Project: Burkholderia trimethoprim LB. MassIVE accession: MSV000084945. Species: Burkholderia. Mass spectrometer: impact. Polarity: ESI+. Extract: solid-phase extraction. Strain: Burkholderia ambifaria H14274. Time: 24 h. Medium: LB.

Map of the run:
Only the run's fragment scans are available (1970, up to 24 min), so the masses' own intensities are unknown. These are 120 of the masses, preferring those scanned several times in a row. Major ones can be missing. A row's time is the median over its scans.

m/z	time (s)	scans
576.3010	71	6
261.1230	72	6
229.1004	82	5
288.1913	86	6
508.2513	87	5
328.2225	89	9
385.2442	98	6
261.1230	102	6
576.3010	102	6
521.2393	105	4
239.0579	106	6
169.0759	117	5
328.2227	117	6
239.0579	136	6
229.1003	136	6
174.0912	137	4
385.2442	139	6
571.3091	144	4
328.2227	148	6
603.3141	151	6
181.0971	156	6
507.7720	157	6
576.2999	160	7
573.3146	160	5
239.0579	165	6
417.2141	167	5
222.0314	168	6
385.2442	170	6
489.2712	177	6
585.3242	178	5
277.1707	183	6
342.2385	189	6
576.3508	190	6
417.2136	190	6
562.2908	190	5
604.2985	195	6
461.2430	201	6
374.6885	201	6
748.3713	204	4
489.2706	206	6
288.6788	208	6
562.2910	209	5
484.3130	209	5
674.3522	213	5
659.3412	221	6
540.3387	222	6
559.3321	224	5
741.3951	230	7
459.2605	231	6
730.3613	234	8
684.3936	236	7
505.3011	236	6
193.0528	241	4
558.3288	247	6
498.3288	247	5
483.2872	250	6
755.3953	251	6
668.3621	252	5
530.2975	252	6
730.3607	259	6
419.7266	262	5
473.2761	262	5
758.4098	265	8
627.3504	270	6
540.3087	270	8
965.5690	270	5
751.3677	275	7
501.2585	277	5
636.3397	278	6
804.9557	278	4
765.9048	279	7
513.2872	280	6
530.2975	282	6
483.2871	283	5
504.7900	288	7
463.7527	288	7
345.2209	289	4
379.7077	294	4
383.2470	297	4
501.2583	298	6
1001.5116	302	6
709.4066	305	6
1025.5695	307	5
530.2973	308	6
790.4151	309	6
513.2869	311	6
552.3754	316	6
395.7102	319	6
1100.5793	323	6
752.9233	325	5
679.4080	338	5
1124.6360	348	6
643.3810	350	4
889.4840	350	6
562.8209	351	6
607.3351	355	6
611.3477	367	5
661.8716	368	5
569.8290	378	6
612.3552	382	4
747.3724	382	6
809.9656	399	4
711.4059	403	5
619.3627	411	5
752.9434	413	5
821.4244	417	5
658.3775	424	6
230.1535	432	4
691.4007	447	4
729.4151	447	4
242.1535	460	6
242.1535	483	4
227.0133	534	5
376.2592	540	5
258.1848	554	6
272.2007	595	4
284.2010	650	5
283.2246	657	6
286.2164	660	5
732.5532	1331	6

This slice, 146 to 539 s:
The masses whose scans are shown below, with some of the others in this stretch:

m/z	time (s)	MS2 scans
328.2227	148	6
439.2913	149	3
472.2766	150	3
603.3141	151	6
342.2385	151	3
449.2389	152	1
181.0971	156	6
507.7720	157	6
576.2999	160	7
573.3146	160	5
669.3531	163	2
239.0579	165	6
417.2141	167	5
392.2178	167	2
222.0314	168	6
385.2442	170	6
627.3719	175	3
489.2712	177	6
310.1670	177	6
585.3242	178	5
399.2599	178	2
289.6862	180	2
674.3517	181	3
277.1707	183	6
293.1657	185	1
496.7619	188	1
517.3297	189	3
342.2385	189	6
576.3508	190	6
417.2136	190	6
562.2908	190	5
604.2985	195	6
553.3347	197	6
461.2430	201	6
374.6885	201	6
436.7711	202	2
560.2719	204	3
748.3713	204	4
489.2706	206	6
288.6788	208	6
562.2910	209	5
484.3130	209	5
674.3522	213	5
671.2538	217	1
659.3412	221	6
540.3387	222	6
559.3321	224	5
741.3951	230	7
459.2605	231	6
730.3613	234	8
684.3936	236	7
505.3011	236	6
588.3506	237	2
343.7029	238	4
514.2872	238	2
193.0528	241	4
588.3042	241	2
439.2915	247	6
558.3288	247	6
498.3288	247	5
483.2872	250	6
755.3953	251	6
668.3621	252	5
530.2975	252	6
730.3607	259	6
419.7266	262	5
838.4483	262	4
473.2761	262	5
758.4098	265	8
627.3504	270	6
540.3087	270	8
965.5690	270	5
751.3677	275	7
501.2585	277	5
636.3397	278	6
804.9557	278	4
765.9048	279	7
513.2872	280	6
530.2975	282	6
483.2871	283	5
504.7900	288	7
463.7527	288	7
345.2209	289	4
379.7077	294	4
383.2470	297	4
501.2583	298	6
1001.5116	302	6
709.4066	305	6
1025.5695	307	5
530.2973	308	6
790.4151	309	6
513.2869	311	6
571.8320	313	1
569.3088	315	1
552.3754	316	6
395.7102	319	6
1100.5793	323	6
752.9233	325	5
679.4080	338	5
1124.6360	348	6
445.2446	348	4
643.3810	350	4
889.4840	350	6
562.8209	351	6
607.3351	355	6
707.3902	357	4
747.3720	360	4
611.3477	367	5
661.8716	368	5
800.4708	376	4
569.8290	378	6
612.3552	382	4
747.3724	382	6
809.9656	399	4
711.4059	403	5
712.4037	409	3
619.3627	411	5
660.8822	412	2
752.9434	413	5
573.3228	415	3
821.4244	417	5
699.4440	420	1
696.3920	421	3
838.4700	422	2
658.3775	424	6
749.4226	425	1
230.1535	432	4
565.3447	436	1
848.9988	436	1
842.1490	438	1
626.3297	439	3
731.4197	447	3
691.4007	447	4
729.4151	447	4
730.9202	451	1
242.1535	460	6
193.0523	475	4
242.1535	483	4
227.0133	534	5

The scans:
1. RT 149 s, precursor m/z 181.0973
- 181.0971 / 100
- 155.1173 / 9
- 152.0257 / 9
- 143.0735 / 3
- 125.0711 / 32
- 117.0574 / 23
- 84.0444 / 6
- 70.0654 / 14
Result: Ion formula C9H13N2O2+; adduct and structure open. (p = 0.99).
Peak assignments: 70.0654: C4H8N+ (loss of C5H5NO2); 84.0444: C4H6NO+ (loss of C5H7NO); 117.0574: C8H7N+•; 125.0711: C6H9N2O+ (loss of C3H4O); 181.0971: C9H13N2O2+ precursor

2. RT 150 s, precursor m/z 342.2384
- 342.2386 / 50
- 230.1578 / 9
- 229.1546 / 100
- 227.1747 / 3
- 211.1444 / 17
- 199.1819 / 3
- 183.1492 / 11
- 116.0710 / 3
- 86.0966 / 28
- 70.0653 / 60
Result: [M+H]+ of diprotin A (C17H31N3O4); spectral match. OC(=O)C(NC(=O)C1CCCN1C(=O)C(N)C(C)CC)C(C)CC Regioisomers cannot be ruled out by MS2. Compound class: Carboxylic acids and derivatives.
Peak assignments: 70.0653: C4H8N+; 86.0966: C5H12N+; 116.0710: C5H10NO2+; 211.1444: C11H19N2O2+ (loss of C6H13NO2); 229.1546: C11H21N2O3+ (loss of C6H11NO); 342.2386: C17H32N3O4+ precursor

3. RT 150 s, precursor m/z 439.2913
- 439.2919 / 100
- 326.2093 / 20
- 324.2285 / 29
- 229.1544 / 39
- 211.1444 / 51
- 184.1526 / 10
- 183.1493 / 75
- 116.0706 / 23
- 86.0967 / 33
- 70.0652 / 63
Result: C22H39N4O5+; most likely C22H38N4O5 as [M+H]+. No structure assigned. (p = 0.98).
Structure candidates for C22H38N4O5 [M+H]+, most likely first: CC(C)CC(N)C(=O)N1CCCC1C(=O)N1CCCC1C(=O)NC(CC(C)C)C(=O)O, p=4%; CCC(C)C(NC(=O)C1CCCN1C(=O)C1CCCN1C(=O)C(N)CC(C)C)C(=O)O (in silico), p=4%; CCC(C)C(N)C(=O)N1CCCC1C(=O)N1CCCC1C(=O)NC(C(=O)O)C(C)CC (in silico), p=3%; CCC(C)C(N)C(=O)N1CCCC1C(=O)N1CCCC1C(=O)NC(CC(C)C)C(=O)O (in silico), p=3%; something else, p=86%
Peak assignments: 70.0652: C4H8N+; 86.0967: C5H12N+; 116.0706: C5H10NO2+; 211.1444: C11H19N2O2+; 229.1544: C11H21N2O3+; 324.2285: C17H30N3O3+ (loss of C5H9NO2); 439.2919: C22H39N4O5+ precursor

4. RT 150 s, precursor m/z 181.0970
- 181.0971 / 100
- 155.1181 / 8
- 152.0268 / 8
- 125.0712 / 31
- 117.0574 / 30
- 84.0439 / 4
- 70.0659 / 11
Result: Ion formula C9H13N2O2+; adduct and structure open. (p = 0.99).
Peak assignments: 70.0659: C4H8N+ (loss of C5H5NO2); 84.0439: C4H6NO+ (loss of C5H7NO); 117.0574: C8H7N+•; 125.0712: C6H9N2O+ (loss of C3H4O); 181.0971: C9H13N2O2+ precursor

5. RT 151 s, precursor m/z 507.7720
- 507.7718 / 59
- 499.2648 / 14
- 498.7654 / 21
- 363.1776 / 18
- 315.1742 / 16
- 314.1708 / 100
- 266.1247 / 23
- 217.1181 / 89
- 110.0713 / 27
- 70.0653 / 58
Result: Low-mass fragments fit 110.0713 C5H8N3+, 70.0653 C4H8N+. No confident formula. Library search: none.

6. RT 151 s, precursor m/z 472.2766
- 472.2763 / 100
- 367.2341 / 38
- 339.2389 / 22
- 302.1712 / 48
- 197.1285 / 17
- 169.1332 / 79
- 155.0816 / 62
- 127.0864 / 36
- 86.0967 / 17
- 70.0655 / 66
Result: C21H38N5O7+; most likely C21H37N5O7 as [M+H]+. No structure assigned. (p = 0.98).
Structure candidates for C21H37N5O7 [M+H]+, most likely first: CC(C)CC(N)C(=O)NCC(=O)N1CCCC1C(=O)NC(C(=O)NC(CO)C(=O)O)C(C)C (in silico), p=8%; CCC(C)C(N)C(=O)NCC(=O)N1CCCC1C(=O)NC(C(=O)NC(CO)C(=O)O)C(C)C (in silico), p=5%; something else, p=87%
Peak assignments: 70.0655: C4H8N+; 86.0967: C5H12N+; 127.0864: C6H11N2O+; 155.0816: C7H11N2O2+; 169.1332: C9H17N2O+; 197.1285: C10H17N2O2+; 302.1712: C13H24N3O5+ (loss of C8H14N2O2); 367.2341: C18H31N4O4+ (loss of C3H7NO3); 472.2763: C21H38N5O7+ precursor

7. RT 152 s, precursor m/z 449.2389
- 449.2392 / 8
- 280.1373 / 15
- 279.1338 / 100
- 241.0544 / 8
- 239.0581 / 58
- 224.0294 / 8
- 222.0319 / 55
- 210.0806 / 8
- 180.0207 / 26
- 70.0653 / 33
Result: Ion formula probably C22H33N4O6+. (p = 0.65).
Peak assignments: 70.0653: C4H8N+; 224.0294: C8H6N3O5+; 239.0581: C14H9NO3+•; 279.1338: C14H19N2O4+ (loss of C8H14N2O2); 449.2392: C22H33N4O6+ precursor

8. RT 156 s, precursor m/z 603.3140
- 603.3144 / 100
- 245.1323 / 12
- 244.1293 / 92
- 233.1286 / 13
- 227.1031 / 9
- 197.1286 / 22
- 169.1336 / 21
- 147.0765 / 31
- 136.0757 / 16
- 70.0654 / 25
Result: [M+H]+ of C29H42N6O8; probably CC(C)C(N)C(=O)N1CCCC1C(=O)NC(Cc1ccc(O)cc1)C(=O)N1CCCC1C(=O)NC(CCC(N)=O)C(=O)O or a near isomer. (p = 0.79). Likely class: Polypeptides.
Peak assignments: 70.0654: C4H8N+; 136.0757: C8H10NO+; 147.0765: C5H11N2O3+; 169.1336: C9H17N2O+; 197.1286: C10H17N2O2+; 233.1286: C13H17N2O2+; 244.1293: C10H18N3O4+; 603.3144: C29H43N6O8+ precursor

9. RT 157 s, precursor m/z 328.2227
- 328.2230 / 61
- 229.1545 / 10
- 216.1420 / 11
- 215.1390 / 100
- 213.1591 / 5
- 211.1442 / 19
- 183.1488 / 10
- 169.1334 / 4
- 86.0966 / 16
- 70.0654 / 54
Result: C16H30N3O4+; most likely C16H29N3O4 as [M+H]+. No structure assigned. (p = 1.00). Likely class: Carboxylic acids and derivatives.
Structure candidates for C16H29N3O4 [M+H]+, most likely first: Ile-Pro-Val, CCC(C)C(N)C(=O)N1CCCC1C(=O)NC(C(=O)O)C(C)C, p=28%; Leu-Pro-Val, CC(C)CC(N)C(=O)N1CCCC1C(=O)NC(C(=O)O)C(C)C, p=10%; CCC(C)C(NC(=O)C1CCCN1C(=O)C(N)C(C)C)C(=O)O, p=3%; something else, p=59%
Peak assignments: 70.0654: C4H8N+; 86.0966: C5H12N+; 211.1442: C11H19N2O2+ (loss of C5H11NO2); 213.1591: C11H21N2O2+ (loss of C5H9NO2); 215.1390: C10H19N2O3+ (loss of C6H11NO); 229.1545: C11H21N2O3+ (loss of C5H9NO); 328.2230: C16H30N3O4+ precursor

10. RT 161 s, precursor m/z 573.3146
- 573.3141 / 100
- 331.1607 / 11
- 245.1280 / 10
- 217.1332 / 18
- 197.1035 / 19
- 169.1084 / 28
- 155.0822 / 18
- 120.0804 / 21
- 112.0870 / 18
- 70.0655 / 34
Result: Tentatively NC(N)=NCCCC(N)C(=O)NCC(=O)N1CCCC1C(=O)NC(Cc1ccccc1)C(=O)N1CCCC1C(=O)O or a related isomer (C27H40N8O6, [M+H]+). (p = 0.52). Likely class: Polypeptides.
Structure candidates for C27H40N8O6 [M+H]+, most likely first: NC(N)=NCCCC(N)C(=O)NCC(=O)N1CCCC1C(=O)NC(Cc1ccccc1)C(=O)N1CCCC1C(=O)O, p=14%; something else, p=86%
Peak assignments: 70.0655: C4H8N+; 112.0870: C5H10N3+; 120.0804: C8H10N+; 155.0822: C7H11N2O2+; 169.1084: C7H13N4O+; 197.1035: C8H13N4O2+; 217.1332: C13H17N2O+; 245.1280: C14H17N2O2+; 331.1607: C13H23N4O6+; 573.3141: C27H41N8O6+ precursor

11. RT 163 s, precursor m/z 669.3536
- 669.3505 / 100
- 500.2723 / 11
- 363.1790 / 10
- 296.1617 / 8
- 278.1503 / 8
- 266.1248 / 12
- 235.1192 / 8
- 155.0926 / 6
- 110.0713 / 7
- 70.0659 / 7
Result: Low-mass fragments fit 155.0926 C6H11N4O+, 110.0713 C5H8N3+. No confident formula. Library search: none.

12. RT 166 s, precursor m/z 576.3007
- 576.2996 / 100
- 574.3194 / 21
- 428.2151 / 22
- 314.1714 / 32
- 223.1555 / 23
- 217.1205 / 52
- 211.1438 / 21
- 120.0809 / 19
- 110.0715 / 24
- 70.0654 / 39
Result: Low-mass fragments fit 120.0809 C8H10N+, 110.0715 C5H8N3+, 70.0654 C4H8N+. No confident formula. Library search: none.

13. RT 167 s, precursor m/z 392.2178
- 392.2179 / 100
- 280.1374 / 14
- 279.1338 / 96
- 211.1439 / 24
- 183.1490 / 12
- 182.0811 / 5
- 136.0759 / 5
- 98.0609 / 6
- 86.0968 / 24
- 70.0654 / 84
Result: Tentatively Ile-Pro-Tyr, CCC(C)C(N)C(=O)N1CCCC1C(=O)NC(Cc1ccc(O)cc1)C(=O)O or a related isomer (C20H29N3O5, [M+H]+). (p = 0.53).
Structure candidates for C20H29N3O5 [M+H]+, most likely first: Ile-Pro-Tyr, CCC(C)C(N)C(=O)N1CCCC1C(=O)NC(Cc1ccc(O)cc1)C(=O)O, p=29%; Leu-Pro-Tyr, CC(C)CC(N)C(=O)N1CCCC1C(=O)NC(Cc1ccc(O)cc1)C(=O)O, p=15%; something else, p=56%
Peak assignments: 70.0654: C4H8N+; 86.0968: C5H12N+; 98.0609: C5H8NO+; 136.0759: C8H10NO+; 182.0811: C9H12NO3+; 211.1439: C11H19N2O2+ (loss of C9H11NO3); 279.1338: C14H19N2O4+ (loss of C6H11NO); 392.2179: C20H30N3O5+ precursor

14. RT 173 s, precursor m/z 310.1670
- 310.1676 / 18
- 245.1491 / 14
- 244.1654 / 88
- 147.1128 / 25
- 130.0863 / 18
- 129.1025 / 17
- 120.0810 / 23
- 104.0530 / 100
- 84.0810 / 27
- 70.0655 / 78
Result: Low-mass fragments fit 130.0863 C6H12NO2+, 129.1025 C6H13N2O+, 120.0810 C8H10N+, 84.0810 C5H10N+, 70.0655 C4H8N+. No confident formula. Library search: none.

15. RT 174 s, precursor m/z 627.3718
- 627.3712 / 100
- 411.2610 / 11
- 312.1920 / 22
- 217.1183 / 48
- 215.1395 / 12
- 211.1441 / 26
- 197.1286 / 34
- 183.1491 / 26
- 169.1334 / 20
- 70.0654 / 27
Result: Tentatively CCC(C)C(NC(=O)C1CCCN1C(=O)C(N)C(C)C)C(=O)NC(C(=O)N1CCCC1C(=O)NC(C(=O)O)C(C)O)C(C)O or a related isomer (C29H50N6O9, [M+H]+). (p = 0.52). Likely class: Polypeptides.
Structure candidates for C29H50N6O9 [M+H]+, most likely first: CCC(C)C(NC(=O)C1CCCN1C(=O)C(N)C(C)C)C(=O)NC(C(=O)N1CCCC1C(=O)NC(C(=O)O)C(C)O)C(C)O, p=12%; CC(C)CC(NC(=O)C1CCCN1C(=O)C(N)C(C)C)C(=O)NC(C(=O)N1CCCC1C(=O)NC(C(=O)O)C(C)O)C(C)O (in silico), p=3%; something else, p=85%
Peak assignments: 70.0654: C4H8N+; 169.1334: C9H17N2O+; 197.1286: C10H17N2O2+; 211.1441: C11H19N2O2+; 215.1395: C10H19N2O3+; 217.1183: C9H17N2O4+; 312.1920: C15H26N3O4+; 411.2610: C20H35N4O5+; 627.3712: C29H51N6O9+ precursor

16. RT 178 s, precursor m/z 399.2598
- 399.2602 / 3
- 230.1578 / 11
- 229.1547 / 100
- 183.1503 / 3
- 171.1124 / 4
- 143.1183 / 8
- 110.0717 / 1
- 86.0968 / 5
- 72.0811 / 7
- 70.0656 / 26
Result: Tentatively CCC(C)C(NC(=O)C1CCCN1C(=O)C(NC(=O)C(C)N)C(C)C)C(=O)O or a related isomer (C19H34N4O5, [M+H]+). (p = 0.52).
Structure candidates for C19H34N4O5 [M+H]+, most likely first: CCC(C)C(NC(=O)C1CCCN1C(=O)C(NC(=O)C(C)N)C(C)C)C(=O)O, p=36%; CC(C)CC(NC(=O)C1CCCN1C(=O)C(NC(=O)C(C)N)C(C)C)C(=O)O (in silico), p=3%; something else, p=61%
Peak assignments: 70.0656: C4H8N+; 72.0811: C4H10N+; 86.0968: C5H12N+; 143.1183: C7H15N2O+; 229.1547: C11H21N2O3+ (loss of C8H14N2O2); 399.2602: C19H35N4O5+ precursor

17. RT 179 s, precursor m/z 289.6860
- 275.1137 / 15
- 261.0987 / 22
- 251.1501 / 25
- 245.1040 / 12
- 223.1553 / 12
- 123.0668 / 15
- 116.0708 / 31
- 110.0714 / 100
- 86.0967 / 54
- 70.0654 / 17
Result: Low-mass fragments fit 86.0967 C5H12N+, 70.0654 C4H8N+. No confident formula. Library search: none.

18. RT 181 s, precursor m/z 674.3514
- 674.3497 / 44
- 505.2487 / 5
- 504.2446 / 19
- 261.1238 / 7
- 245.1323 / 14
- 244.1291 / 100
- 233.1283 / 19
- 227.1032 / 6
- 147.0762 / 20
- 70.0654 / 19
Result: Tentatively CC(N)C(=O)NC(C(=O)N1CCCC1C(=O)NC(Cc1ccc(O)cc1)C(=O)N1CCCC1C(=O)NC(CCC(N)=O)C(=O)O)C(C)C or a related isomer (C32H47N7O9, [M+H]+). (p = 0.55). Likely class: Carboxylic acids and derivatives.
Peak assignments: 70.0654: C4H8N+; 147.0762: C5H11N2O3+; 233.1283: C13H17N2O2+; 244.1291: C10H18N3O4+; 261.1238: C14H17N2O3+; 504.2446: C24H34N5O7+ (loss of C8H14N2O2); 674.3497: C32H48N7O9+ precursor

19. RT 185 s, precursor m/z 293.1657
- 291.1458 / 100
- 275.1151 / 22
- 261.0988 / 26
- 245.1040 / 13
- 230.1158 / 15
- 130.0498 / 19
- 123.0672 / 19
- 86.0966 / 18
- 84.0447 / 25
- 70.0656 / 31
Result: Low-mass fragments fit 130.0498 C5H8NO3+, 86.0966 C5H12N+, 84.0447 C4H6NO+, 70.0656 C4H8N+. No confident formula. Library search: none.

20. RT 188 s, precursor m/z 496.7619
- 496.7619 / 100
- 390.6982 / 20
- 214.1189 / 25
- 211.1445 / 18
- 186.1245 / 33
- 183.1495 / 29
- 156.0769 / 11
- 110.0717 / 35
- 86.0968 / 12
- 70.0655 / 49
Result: Low-mass fragments fit 156.0769 C6H10N3O2+, 86.0968 C5H12N+, 70.0655 C4H8N+. No confident formula. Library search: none.

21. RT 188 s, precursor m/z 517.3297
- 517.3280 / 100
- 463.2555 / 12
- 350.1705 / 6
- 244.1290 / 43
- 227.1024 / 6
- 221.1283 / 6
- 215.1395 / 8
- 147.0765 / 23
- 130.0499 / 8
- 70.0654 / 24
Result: Low-mass fragments fit 147.0765 C5H11N2O3+, 130.0499 C5H8NO3+, 70.0654 C4H8N+. No confident formula. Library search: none.

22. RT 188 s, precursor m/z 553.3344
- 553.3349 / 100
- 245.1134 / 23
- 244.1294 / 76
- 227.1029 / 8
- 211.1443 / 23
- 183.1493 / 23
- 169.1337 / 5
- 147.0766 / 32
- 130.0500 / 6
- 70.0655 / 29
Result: Tentatively CC(C)CC(N)C(=O)N1CCCC1C(=O)NC(C(=O)N1CCCC1C(=O)NC(CCC(N)=O)C(=O)O)C(C)C or a related isomer (C26H44N6O7, [M+H]+). (p = 0.53).
Peak assignments: 70.0655: C4H8N+; 130.0500: C5H8NO3+; 147.0766: C5H11N2O3+; 169.1337: C9H17N2O+; 211.1443: C11H19N2O2+; 227.1029: C10H15N2O4+; 244.1294: C10H18N3O4+; 245.1134: C10H17N2O5+; 553.3349: C26H45N6O7+ precursor

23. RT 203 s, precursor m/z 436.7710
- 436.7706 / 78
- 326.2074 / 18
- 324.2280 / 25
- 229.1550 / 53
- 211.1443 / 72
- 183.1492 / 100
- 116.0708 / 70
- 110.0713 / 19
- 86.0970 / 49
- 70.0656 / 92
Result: Low-mass fragments fit 116.0708 C5H10NO2+, 110.0713 C5H8N3+, 86.0970 C5H12N+, 70.0656 C4H8N+. No confident formula. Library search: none.

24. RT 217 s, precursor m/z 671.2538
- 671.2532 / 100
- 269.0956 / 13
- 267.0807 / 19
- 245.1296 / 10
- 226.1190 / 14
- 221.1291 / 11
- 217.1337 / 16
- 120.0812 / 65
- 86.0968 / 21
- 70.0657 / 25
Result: Low-mass fragments fit 120.0812 C8H10N+, 86.0968 C5H12N+, 70.0657 C4H8N+. No confident formula. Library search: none.

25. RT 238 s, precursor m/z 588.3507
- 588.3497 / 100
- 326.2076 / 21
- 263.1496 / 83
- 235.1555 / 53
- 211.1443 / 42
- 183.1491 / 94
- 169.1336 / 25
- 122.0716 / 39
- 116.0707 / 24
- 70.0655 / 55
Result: C29H46N7O6+; most likely C29H45N7O6 as [M+H]+. No structure assigned. (p = 0.72).
Peak assignments: 70.0655: C4H8N+; 116.0707: C5H10NO2+; 122.0716: C6H8N3+; 169.1336: C9H17N2O+; 211.1443: C11H19N2O2+; 235.1555: C12H19N4O+; 588.3497: C29H46N7O6+ precursor

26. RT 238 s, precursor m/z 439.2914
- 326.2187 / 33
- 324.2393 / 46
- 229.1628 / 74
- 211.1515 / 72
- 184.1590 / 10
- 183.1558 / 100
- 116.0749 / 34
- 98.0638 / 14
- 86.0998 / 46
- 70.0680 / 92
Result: Ion formula C22H39N4O5+; adduct and structure open. This scan alone may not settle the call. Much of the strong signal is not assigned to this ion.

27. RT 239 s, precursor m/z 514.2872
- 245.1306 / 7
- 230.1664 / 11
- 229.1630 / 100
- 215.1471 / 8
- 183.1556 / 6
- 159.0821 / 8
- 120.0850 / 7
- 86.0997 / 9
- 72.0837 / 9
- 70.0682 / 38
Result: Ion formula C23H40N5O8+; adduct and structure open. This scan alone may not settle the call. Much of the strong signal is not assigned to this ion.

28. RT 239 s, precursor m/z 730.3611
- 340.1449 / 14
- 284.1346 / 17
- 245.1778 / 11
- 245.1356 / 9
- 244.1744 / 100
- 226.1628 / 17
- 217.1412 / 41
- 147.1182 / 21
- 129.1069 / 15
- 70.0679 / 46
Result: Ion formula C35H52N7O8S+; adduct and structure open. This scan alone may not settle the call.

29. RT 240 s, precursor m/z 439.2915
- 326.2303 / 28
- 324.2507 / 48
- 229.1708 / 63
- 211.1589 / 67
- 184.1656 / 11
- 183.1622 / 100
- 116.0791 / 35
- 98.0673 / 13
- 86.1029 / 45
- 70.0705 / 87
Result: Ion formula C22H39N4O5+; adduct and structure open. This scan alone may not settle the call.

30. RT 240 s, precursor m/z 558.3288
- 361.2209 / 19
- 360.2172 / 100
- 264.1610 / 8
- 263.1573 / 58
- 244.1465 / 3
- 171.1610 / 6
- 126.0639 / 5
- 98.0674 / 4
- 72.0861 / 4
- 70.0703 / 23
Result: [M+H]+ of C29H43N5O6; probably CC(C)C(N)C(=O)NC(C(=O)N1CCCC1C(=O)N1CCCC1C(=O)NC(Cc1ccccc1)C(=O)O)C(C)C or a near isomer. This scan alone may not settle the call. (p = 0.73).
Peak assignments: 171.1610: C8H19N4+; 360.2172: C21H30NO4+ (loss of C8H14N4O2)

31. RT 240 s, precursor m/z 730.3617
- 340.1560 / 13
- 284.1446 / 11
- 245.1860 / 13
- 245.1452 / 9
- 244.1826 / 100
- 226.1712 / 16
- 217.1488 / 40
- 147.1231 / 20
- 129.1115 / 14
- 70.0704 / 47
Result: C35H52N7O8S+; most likely C35H51N7O8S as [M+H]+. No structure assigned. This scan alone may not settle the call. (p = 0.79).
Structure candidates for C35H51N7O8S [M+H]+, most likely first: CSCCC(NC(=O)C1CCC(=O)N1)C(=O)N1CCCC1C(=O)NC(Cc1ccccc1)C(=O)N1CCCC1C(=O)NC(CCCCN)C(=O)O (in silico), p=15%; something else, p=85%
Peak assignments: 217.1488: C9H21N4S+; 226.1712: C17H22+•; 244.1826: C17H24O+•

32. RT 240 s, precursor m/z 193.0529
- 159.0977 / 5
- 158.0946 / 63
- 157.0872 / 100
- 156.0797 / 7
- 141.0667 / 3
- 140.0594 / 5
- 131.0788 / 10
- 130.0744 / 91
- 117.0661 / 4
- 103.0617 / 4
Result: Ion formula C10H10ClN2+; adduct and structure open. This scan alone may not settle the call. Much of the strong signal is not assigned to this ion.

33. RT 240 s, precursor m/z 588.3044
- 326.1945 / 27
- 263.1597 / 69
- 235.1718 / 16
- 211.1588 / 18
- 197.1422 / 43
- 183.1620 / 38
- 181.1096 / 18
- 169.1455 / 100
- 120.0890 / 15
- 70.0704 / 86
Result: C29H42N5O8+; most likely C29H41N5O8 as [M+H]+. No structure assigned. This scan alone may not settle the call. (p = 0.78).
Structure candidates for C29H41N5O8 [M+H]+, most likely first: CC(C)C(NC(=O)C1CCCN1)C(=O)NC(CCC(=O)O)C(=O)N1CCCC1C(=O)NC(Cc1ccccc1)C(=O)O, p=36%; something else, p=64%
Peak assignments: 169.1455: C8H17N4+; 181.1096: C10H15NO2+•; 263.1597: C11H23N2O5+

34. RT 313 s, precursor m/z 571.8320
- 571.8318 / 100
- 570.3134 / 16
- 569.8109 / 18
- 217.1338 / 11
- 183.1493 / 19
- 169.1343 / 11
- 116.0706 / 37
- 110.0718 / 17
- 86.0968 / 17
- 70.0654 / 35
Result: Low-mass fragments fit 169.1343 C9H17N2O+, 116.0706 C5H10NO2+, 86.0968 C5H12N+, 70.0654 C4H8N+. No confident formula. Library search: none.

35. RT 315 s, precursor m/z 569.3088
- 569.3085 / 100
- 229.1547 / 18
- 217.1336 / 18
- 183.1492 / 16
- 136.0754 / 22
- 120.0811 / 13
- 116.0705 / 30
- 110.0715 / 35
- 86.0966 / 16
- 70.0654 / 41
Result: Ion formula probably C29H41N6O6+. Another ion of the same compound would help confirm this. (p = 0.51).
Peak assignments: 70.0654: C4H8N+; 86.0966: C5H12N+; 110.0715: C5H8N3+; 116.0705: C5H10NO2+; 120.0811: C8H10N+; 136.0754: C8H10NO+; 217.1336: C13H17N2O+; 229.1547: C11H21N2O3+; 569.3085: C29H41N6O6+ precursor

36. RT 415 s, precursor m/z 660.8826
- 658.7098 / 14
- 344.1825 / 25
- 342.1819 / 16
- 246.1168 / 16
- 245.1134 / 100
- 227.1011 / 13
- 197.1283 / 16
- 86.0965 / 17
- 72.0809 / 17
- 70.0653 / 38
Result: Low-mass fragments fit 86.0965 C5H12N+, 72.0809 C4H10N+, 70.0653 C4H8N+. No confident formula. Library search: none.

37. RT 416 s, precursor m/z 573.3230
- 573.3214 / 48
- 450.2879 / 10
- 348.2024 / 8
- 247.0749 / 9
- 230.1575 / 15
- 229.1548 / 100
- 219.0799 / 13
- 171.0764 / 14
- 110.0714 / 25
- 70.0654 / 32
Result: Low-mass fragments fit 171.0764 C7H11N2O3+, 110.0714 C5H8N3+, 70.0654 C4H8N+. No confident formula. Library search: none.

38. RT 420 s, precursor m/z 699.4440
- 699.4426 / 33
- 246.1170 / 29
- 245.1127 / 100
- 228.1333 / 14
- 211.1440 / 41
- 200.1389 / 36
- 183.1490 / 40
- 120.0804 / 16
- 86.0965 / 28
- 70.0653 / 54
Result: C37H59N6O7+; most likely C37H58N6O7 as [M+H]+. No structure assigned. This scan alone may not settle the call. (p = 0.71).
Peak assignments: 70.0653: C4H8N+; 86.0965: C5H12N+; 120.0804: C8H10N+; 200.1389: C9H18N3O2+; 211.1440: C11H19N2O2+; 228.1333: C8H16N6O2+•; 245.1127: C10H17N2O5+; 699.4426: C37H59N6O7+ precursor

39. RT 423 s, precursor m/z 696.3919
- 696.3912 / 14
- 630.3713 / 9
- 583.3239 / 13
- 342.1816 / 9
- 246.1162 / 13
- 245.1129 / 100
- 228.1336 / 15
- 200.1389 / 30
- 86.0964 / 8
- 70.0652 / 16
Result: Low-mass fragments fit 86.0964 C5H12N+, 70.0652 C4H8N+. No confident formula. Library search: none.

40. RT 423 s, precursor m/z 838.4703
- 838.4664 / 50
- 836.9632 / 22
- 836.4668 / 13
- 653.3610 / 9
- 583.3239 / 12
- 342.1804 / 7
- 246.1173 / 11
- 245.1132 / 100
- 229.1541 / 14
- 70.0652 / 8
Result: Low-mass fragments fit 70.0652 C4H8N+. No confident formula. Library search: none.

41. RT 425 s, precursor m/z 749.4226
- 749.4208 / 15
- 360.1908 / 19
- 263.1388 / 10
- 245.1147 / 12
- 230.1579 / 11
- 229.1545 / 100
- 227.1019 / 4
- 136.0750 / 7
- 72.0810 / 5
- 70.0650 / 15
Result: Low-mass fragments fit 72.0810 C4H10N+, 70.0650 C4H8N+. No confident formula. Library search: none.

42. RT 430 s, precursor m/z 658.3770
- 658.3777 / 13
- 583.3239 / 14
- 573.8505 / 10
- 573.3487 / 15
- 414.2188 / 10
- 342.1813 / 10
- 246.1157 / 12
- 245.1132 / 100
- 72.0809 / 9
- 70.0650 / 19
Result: Low-mass fragments fit 72.0809 C4H10N+, 70.0650 C4H8N+. No confident formula. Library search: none.

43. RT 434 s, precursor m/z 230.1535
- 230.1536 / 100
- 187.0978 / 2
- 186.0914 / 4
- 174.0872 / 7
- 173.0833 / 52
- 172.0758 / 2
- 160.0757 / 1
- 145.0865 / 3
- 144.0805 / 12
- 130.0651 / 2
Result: Tentatively 3-Methyl-2-pentyl-1H-quinolin-4-one, CCCCCc1[nH]c2ccccc2c(=O)c1C (C15H19NO, [M+H]+). (p = 0.62). Likely class: Quinolines and derivatives.
Structure candidates for C15H19NO [M+H]+, most likely first: 3-Methyl-2-pentyl-1H-quinolin-4-one, CCCCCc1[nH]c2ccccc2c(=O)c1C, p=62%; 1-Methyl-2-pentyl-4(1H)-quinolinone, CCCCCc1cc(=O)c2ccccc2n1C, p=4%; 2-methyl-3-pentyl-1H-quinolin-4-one, CCCCCc1c(C)[nH]c2ccccc2c1=O, p=4%; something else, p=30%
Peak assignments: 130.0651: C9H8N+ (loss of C6H12O); 144.0805: C10H10N+ (loss of C5H10O); 173.0833: C11H11NO+•; 186.0914: C12H12NO+ (loss of C3H8); 230.1536: C15H20NO+ precursor

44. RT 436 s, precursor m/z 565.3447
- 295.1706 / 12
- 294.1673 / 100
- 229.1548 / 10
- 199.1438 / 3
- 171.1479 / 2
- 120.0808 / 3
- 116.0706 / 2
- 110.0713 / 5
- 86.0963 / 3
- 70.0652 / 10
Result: Ion formula probably C28H50N2NaO8+. Another ion of the same compound would help confirm this. (p = 0.83).
Peak assignments: 70.0652: C4H8N+; 229.1548: C11H21N2O3+; 294.1673: C14H25NNaO4+

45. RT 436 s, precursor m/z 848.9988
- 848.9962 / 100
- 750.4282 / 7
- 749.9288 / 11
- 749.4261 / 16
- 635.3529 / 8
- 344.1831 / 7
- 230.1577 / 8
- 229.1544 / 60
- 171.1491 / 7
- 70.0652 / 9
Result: Low-mass fragments fit 171.1491 C9H19N2O+, 70.0652 C4H8N+. No confident formula. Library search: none.

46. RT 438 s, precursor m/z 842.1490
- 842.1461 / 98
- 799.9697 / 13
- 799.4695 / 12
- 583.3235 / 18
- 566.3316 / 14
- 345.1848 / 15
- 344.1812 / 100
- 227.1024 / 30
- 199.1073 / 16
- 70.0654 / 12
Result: Low-mass fragments fit 70.0654 C4H8N+. No confident formula. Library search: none.

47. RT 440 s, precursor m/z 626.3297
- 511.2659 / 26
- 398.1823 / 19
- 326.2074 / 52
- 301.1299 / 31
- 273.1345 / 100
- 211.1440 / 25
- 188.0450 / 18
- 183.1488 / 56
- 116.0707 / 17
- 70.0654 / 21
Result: C31H44N7O7+; most likely C31H43N7O7 as [M+H]+. No structure assigned. (p = 0.75).
Peak assignments: 70.0654: C4H8N+; 116.0707: C5H10NO2+; 188.0450: C9H6N3O2+; 211.1440: C11H19N2O2+; 301.1299: C15H17N4O3+; 326.2074: C16H28N3O4+; 398.1823: C20H24N5O4+; 511.2659: C26H35N6O5+ (loss of C5H9NO2)

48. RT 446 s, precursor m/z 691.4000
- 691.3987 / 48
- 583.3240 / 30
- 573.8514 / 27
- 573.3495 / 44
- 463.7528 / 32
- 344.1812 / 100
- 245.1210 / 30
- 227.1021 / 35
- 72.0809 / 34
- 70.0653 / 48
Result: Low-mass fragments fit 72.0809 C4H10N+, 70.0653 C4H8N+. No confident formula. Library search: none.

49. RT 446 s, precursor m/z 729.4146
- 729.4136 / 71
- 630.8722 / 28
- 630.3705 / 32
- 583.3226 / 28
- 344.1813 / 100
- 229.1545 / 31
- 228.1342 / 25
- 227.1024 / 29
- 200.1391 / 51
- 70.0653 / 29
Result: Low-mass fragments fit 70.0653 C4H8N+. No confident formula. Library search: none.

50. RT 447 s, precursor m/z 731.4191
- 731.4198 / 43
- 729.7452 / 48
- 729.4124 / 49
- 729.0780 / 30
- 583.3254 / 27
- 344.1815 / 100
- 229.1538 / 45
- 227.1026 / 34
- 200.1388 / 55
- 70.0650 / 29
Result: Low-mass fragments fit 70.0650 C4H8N+. No confident formula. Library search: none.

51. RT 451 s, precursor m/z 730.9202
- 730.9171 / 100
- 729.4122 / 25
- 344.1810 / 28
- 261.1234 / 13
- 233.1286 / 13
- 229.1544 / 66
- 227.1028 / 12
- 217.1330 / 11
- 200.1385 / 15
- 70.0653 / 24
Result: Low-mass fragments fit 70.0653 C4H8N+. No confident formula. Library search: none.

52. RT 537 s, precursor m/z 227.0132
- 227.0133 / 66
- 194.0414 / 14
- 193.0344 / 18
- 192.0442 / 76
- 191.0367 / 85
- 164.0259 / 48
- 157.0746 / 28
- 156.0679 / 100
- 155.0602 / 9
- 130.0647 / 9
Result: C10H9Cl2N2+; most likely C10H8Cl2N2 as [M+H]+. No structure assigned. (p = 0.99).
Structure candidates for C10H8Cl2N2 [M+H]+, most likely first: aminopyrrolnitrin, Nc1c(Cl)cccc1-c1c[nH]cc1Cl, p=42%; something else, p=58%
Peak assignments: 130.0647: C9H8N+ (loss of CHCl2N); 164.0259: C9H7ClN+ (loss of CH2ClN); 191.0367: C10H8ClN2+ (loss of HCl); 192.0442: C10H9ClN2+•; 227.0133: C10H9Cl2N2+ precursor

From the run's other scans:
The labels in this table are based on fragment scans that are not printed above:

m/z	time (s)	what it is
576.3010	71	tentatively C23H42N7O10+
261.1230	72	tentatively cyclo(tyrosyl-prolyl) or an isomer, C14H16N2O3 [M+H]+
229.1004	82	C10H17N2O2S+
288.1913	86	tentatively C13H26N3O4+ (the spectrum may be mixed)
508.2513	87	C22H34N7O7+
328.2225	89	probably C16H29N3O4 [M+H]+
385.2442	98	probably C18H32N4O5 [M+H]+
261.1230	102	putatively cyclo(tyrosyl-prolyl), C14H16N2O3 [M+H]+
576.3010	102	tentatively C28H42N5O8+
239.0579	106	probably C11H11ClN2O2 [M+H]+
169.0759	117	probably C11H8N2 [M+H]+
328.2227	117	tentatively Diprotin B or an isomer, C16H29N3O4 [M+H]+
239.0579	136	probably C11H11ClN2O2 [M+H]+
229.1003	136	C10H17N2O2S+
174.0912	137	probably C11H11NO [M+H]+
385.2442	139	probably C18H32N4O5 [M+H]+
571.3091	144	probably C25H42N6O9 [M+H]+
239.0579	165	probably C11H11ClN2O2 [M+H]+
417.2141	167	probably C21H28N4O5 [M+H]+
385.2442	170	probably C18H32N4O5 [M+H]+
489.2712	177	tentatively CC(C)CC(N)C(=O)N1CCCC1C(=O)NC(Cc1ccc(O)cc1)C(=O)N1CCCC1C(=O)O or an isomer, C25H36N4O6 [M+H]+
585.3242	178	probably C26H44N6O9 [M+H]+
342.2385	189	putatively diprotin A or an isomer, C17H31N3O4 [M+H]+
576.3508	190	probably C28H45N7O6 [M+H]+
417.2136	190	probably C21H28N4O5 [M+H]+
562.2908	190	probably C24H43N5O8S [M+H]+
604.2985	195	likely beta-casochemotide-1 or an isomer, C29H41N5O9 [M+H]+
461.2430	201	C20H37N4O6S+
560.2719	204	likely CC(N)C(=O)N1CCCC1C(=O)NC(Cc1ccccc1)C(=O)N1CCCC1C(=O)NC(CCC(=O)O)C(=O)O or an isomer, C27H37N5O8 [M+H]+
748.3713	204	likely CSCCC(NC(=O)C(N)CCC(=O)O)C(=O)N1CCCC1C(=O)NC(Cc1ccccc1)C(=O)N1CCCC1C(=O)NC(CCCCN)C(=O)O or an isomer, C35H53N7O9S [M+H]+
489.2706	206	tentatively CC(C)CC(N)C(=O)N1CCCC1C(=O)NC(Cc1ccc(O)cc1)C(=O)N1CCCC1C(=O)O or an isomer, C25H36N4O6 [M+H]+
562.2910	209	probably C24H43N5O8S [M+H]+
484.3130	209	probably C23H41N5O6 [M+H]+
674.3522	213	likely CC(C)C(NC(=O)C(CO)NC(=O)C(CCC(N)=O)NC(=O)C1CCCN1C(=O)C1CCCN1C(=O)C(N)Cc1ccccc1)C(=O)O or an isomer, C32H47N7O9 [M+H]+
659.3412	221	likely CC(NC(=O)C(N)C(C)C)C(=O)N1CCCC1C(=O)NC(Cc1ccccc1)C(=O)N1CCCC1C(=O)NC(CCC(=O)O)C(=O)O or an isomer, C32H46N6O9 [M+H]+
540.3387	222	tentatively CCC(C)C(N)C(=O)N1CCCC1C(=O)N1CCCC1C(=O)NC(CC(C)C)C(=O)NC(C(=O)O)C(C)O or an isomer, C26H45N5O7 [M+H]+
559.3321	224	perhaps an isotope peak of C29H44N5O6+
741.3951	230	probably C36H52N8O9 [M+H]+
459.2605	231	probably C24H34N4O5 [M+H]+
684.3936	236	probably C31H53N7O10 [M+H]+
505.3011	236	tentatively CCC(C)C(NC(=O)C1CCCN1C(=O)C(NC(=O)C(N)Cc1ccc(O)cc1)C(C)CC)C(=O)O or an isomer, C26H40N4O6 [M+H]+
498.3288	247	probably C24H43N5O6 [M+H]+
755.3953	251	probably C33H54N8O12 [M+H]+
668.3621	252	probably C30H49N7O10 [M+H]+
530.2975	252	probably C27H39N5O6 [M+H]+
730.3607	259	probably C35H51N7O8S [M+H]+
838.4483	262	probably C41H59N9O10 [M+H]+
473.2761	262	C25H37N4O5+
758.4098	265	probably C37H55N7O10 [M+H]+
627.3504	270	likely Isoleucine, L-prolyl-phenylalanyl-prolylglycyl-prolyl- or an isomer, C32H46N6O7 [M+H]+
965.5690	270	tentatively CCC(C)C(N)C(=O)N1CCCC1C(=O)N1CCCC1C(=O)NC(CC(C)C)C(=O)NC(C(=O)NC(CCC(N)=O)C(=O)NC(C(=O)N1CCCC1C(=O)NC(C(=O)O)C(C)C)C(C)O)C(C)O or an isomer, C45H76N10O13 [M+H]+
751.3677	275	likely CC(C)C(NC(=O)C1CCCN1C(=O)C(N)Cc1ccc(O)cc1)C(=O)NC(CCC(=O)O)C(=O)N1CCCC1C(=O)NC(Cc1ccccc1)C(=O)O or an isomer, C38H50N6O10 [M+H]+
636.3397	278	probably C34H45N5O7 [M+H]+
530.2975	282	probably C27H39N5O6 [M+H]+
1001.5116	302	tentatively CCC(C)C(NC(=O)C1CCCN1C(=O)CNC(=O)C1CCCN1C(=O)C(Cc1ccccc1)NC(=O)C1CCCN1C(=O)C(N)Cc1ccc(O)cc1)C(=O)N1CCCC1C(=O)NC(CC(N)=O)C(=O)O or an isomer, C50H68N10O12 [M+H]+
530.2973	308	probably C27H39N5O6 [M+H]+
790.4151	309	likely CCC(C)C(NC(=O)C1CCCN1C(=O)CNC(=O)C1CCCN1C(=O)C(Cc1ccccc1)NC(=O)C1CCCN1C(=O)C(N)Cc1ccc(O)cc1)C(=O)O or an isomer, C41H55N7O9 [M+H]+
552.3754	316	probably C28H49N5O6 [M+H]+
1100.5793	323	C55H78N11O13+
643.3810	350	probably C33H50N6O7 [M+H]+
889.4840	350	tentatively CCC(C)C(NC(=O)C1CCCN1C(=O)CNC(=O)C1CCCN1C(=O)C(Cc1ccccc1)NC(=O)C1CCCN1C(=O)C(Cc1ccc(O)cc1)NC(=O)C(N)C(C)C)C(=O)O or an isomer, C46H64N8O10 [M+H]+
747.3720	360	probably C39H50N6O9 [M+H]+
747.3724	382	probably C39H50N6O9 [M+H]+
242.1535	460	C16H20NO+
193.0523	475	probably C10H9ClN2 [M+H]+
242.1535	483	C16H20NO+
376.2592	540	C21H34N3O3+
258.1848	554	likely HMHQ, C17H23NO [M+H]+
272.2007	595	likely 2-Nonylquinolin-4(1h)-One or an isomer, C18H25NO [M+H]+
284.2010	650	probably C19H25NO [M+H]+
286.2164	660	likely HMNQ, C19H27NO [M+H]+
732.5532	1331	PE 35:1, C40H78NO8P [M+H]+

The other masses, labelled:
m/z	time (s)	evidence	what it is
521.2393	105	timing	probably [2M+H]+ of the molecule that gives 261.1230 (putatively cyclo(tyrosyl-prolyl))
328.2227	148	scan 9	probably C16H29N3O4 [M+H]+
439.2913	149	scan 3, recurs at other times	probably C22H38N4O5 [M+H]+ (perhaps background, or a peak's tail)
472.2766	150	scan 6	probably C21H37N5O7 [M+H]+
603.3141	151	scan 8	likely CC(C)C(N)C(=O)N1CCCC1C(=O)NC(Cc1ccc(O)cc1)C(=O)N1CCCC1C(=O)NC(CCC(N)=O)C(=O)O or an isomer, C29H42N6O8 [M+H]+
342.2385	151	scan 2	putatively diprotin A or an isomer, C17H31N3O4 [M+H]+
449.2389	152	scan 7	tentatively C22H33N4O6+
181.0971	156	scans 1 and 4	C9H13N2O2+
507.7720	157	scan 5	unknown
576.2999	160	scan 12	unknown
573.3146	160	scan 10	tentatively NC(N)=NCCCC(N)C(=O)NCC(=O)N1CCCC1C(=O)NC(Cc1ccccc1)C(=O)N1CCCC1C(=O)O or an isomer, C27H40N8O6 [M+H]+
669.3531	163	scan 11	unknown
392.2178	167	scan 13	tentatively Ile-Pro-Tyr or an isomer, C20H29N3O5 [M+H]+
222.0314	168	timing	probably [M+H-NH3]+ of the molecule that gives 239.0579 (C11H11ClN2O2)
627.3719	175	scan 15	tentatively CCC(C)C(NC(=O)C1CCCN1C(=O)C(N)C(C)C)C(=O)NC(C(=O)N1CCCC1C(=O)NC(C(=O)O)C(C)O)C(C)O or an isomer, C29H50N6O9 [M+H]+
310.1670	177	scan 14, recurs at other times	unknown (perhaps background, or a peak's tail)
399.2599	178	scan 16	tentatively CCC(C)C(NC(=O)C1CCCN1C(=O)C(NC(=O)C(C)N)C(C)C)C(=O)O or an isomer, C19H34N4O5 [M+H]+
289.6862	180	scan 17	unknown
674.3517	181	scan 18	tentatively CC(N)C(=O)NC(C(=O)N1CCCC1C(=O)NC(Cc1ccc(O)cc1)C(=O)N1CCCC1C(=O)NC(CCC(N)=O)C(=O)O)C(C)C or an isomer, C32H47N7O9 [M+H]+
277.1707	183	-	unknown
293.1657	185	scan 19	unknown
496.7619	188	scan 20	unknown
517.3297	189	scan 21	unknown
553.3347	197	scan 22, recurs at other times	tentatively CC(C)CC(N)C(=O)N1CCCC1C(=O)NC(C(=O)N1CCCC1C(=O)NC(CCC(N)=O)C(=O)O)C(C)C or an isomer, C26H44N6O7 [M+H]+ (perhaps background, or a peak's tail)
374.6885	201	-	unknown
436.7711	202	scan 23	unknown
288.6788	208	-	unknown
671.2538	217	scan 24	unknown
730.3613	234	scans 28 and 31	probably C35H51N7O8S [M+H]+
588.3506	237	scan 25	probably C29H45N7O6 [M+H]+
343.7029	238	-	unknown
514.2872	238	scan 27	probably C23H40N5O8+ (the spectrum may be mixed)
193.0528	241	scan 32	probably C10H10ClN2+ (the spectrum may be mixed)
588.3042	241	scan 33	probably C29H41N5O8 [M+H]+
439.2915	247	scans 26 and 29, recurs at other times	probably C22H39N4O5+ (the spectrum may be mixed) (perhaps background, or a peak's tail)
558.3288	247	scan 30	likely CC(C)C(N)C(=O)NC(C(=O)N1CCCC1C(=O)N1CCCC1C(=O)NC(Cc1ccccc1)C(=O)O)C(C)C or an isomer, C29H43N5O6 [M+H]+
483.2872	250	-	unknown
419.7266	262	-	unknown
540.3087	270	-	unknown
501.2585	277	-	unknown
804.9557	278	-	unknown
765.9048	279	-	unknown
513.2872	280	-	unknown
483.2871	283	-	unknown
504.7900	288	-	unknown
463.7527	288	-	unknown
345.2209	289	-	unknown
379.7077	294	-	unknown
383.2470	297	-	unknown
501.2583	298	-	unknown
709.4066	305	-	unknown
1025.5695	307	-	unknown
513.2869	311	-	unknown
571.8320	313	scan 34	unknown
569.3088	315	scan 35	tentatively C29H41N6O6+
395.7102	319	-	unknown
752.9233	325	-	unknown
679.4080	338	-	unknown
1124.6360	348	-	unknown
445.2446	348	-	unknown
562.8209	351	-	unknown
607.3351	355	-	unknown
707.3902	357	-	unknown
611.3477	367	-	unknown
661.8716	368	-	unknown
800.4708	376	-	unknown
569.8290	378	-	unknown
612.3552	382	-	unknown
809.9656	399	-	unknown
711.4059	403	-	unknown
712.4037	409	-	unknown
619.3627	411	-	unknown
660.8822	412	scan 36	unknown
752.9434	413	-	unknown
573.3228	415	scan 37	unknown
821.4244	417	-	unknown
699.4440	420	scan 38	probably C37H58N6O7 [M+H]+
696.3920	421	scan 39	unknown
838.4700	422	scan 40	unknown
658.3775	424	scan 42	unknown
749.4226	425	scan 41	unknown
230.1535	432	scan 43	tentatively 3-Methyl-2-pentyl-1H-quinolin-4-one, C15H19NO [M+H]+
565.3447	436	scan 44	tentatively C28H50N2NaO8+
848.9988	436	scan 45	unknown
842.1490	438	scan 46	unknown
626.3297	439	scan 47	probably C31H43N7O7 [M+H]+
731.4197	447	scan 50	unknown
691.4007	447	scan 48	unknown
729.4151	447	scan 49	unknown
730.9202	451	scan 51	unknown
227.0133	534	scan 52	probably C10H8Cl2N2 [M+H]+
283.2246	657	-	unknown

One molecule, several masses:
- At 102 s, 2 masses probably come from one molecule, putatively cyclo(tyrosyl-prolyl) (C14H16N2O3): 261.1230 [M+H]+ and 521.2393 [2M+H]+.
- At 165 s, 2 masses probably come from one molecule, C11H11ClN2O2: 239.0579 [M+H]+ and 222.0314 [M+H-NH3]+.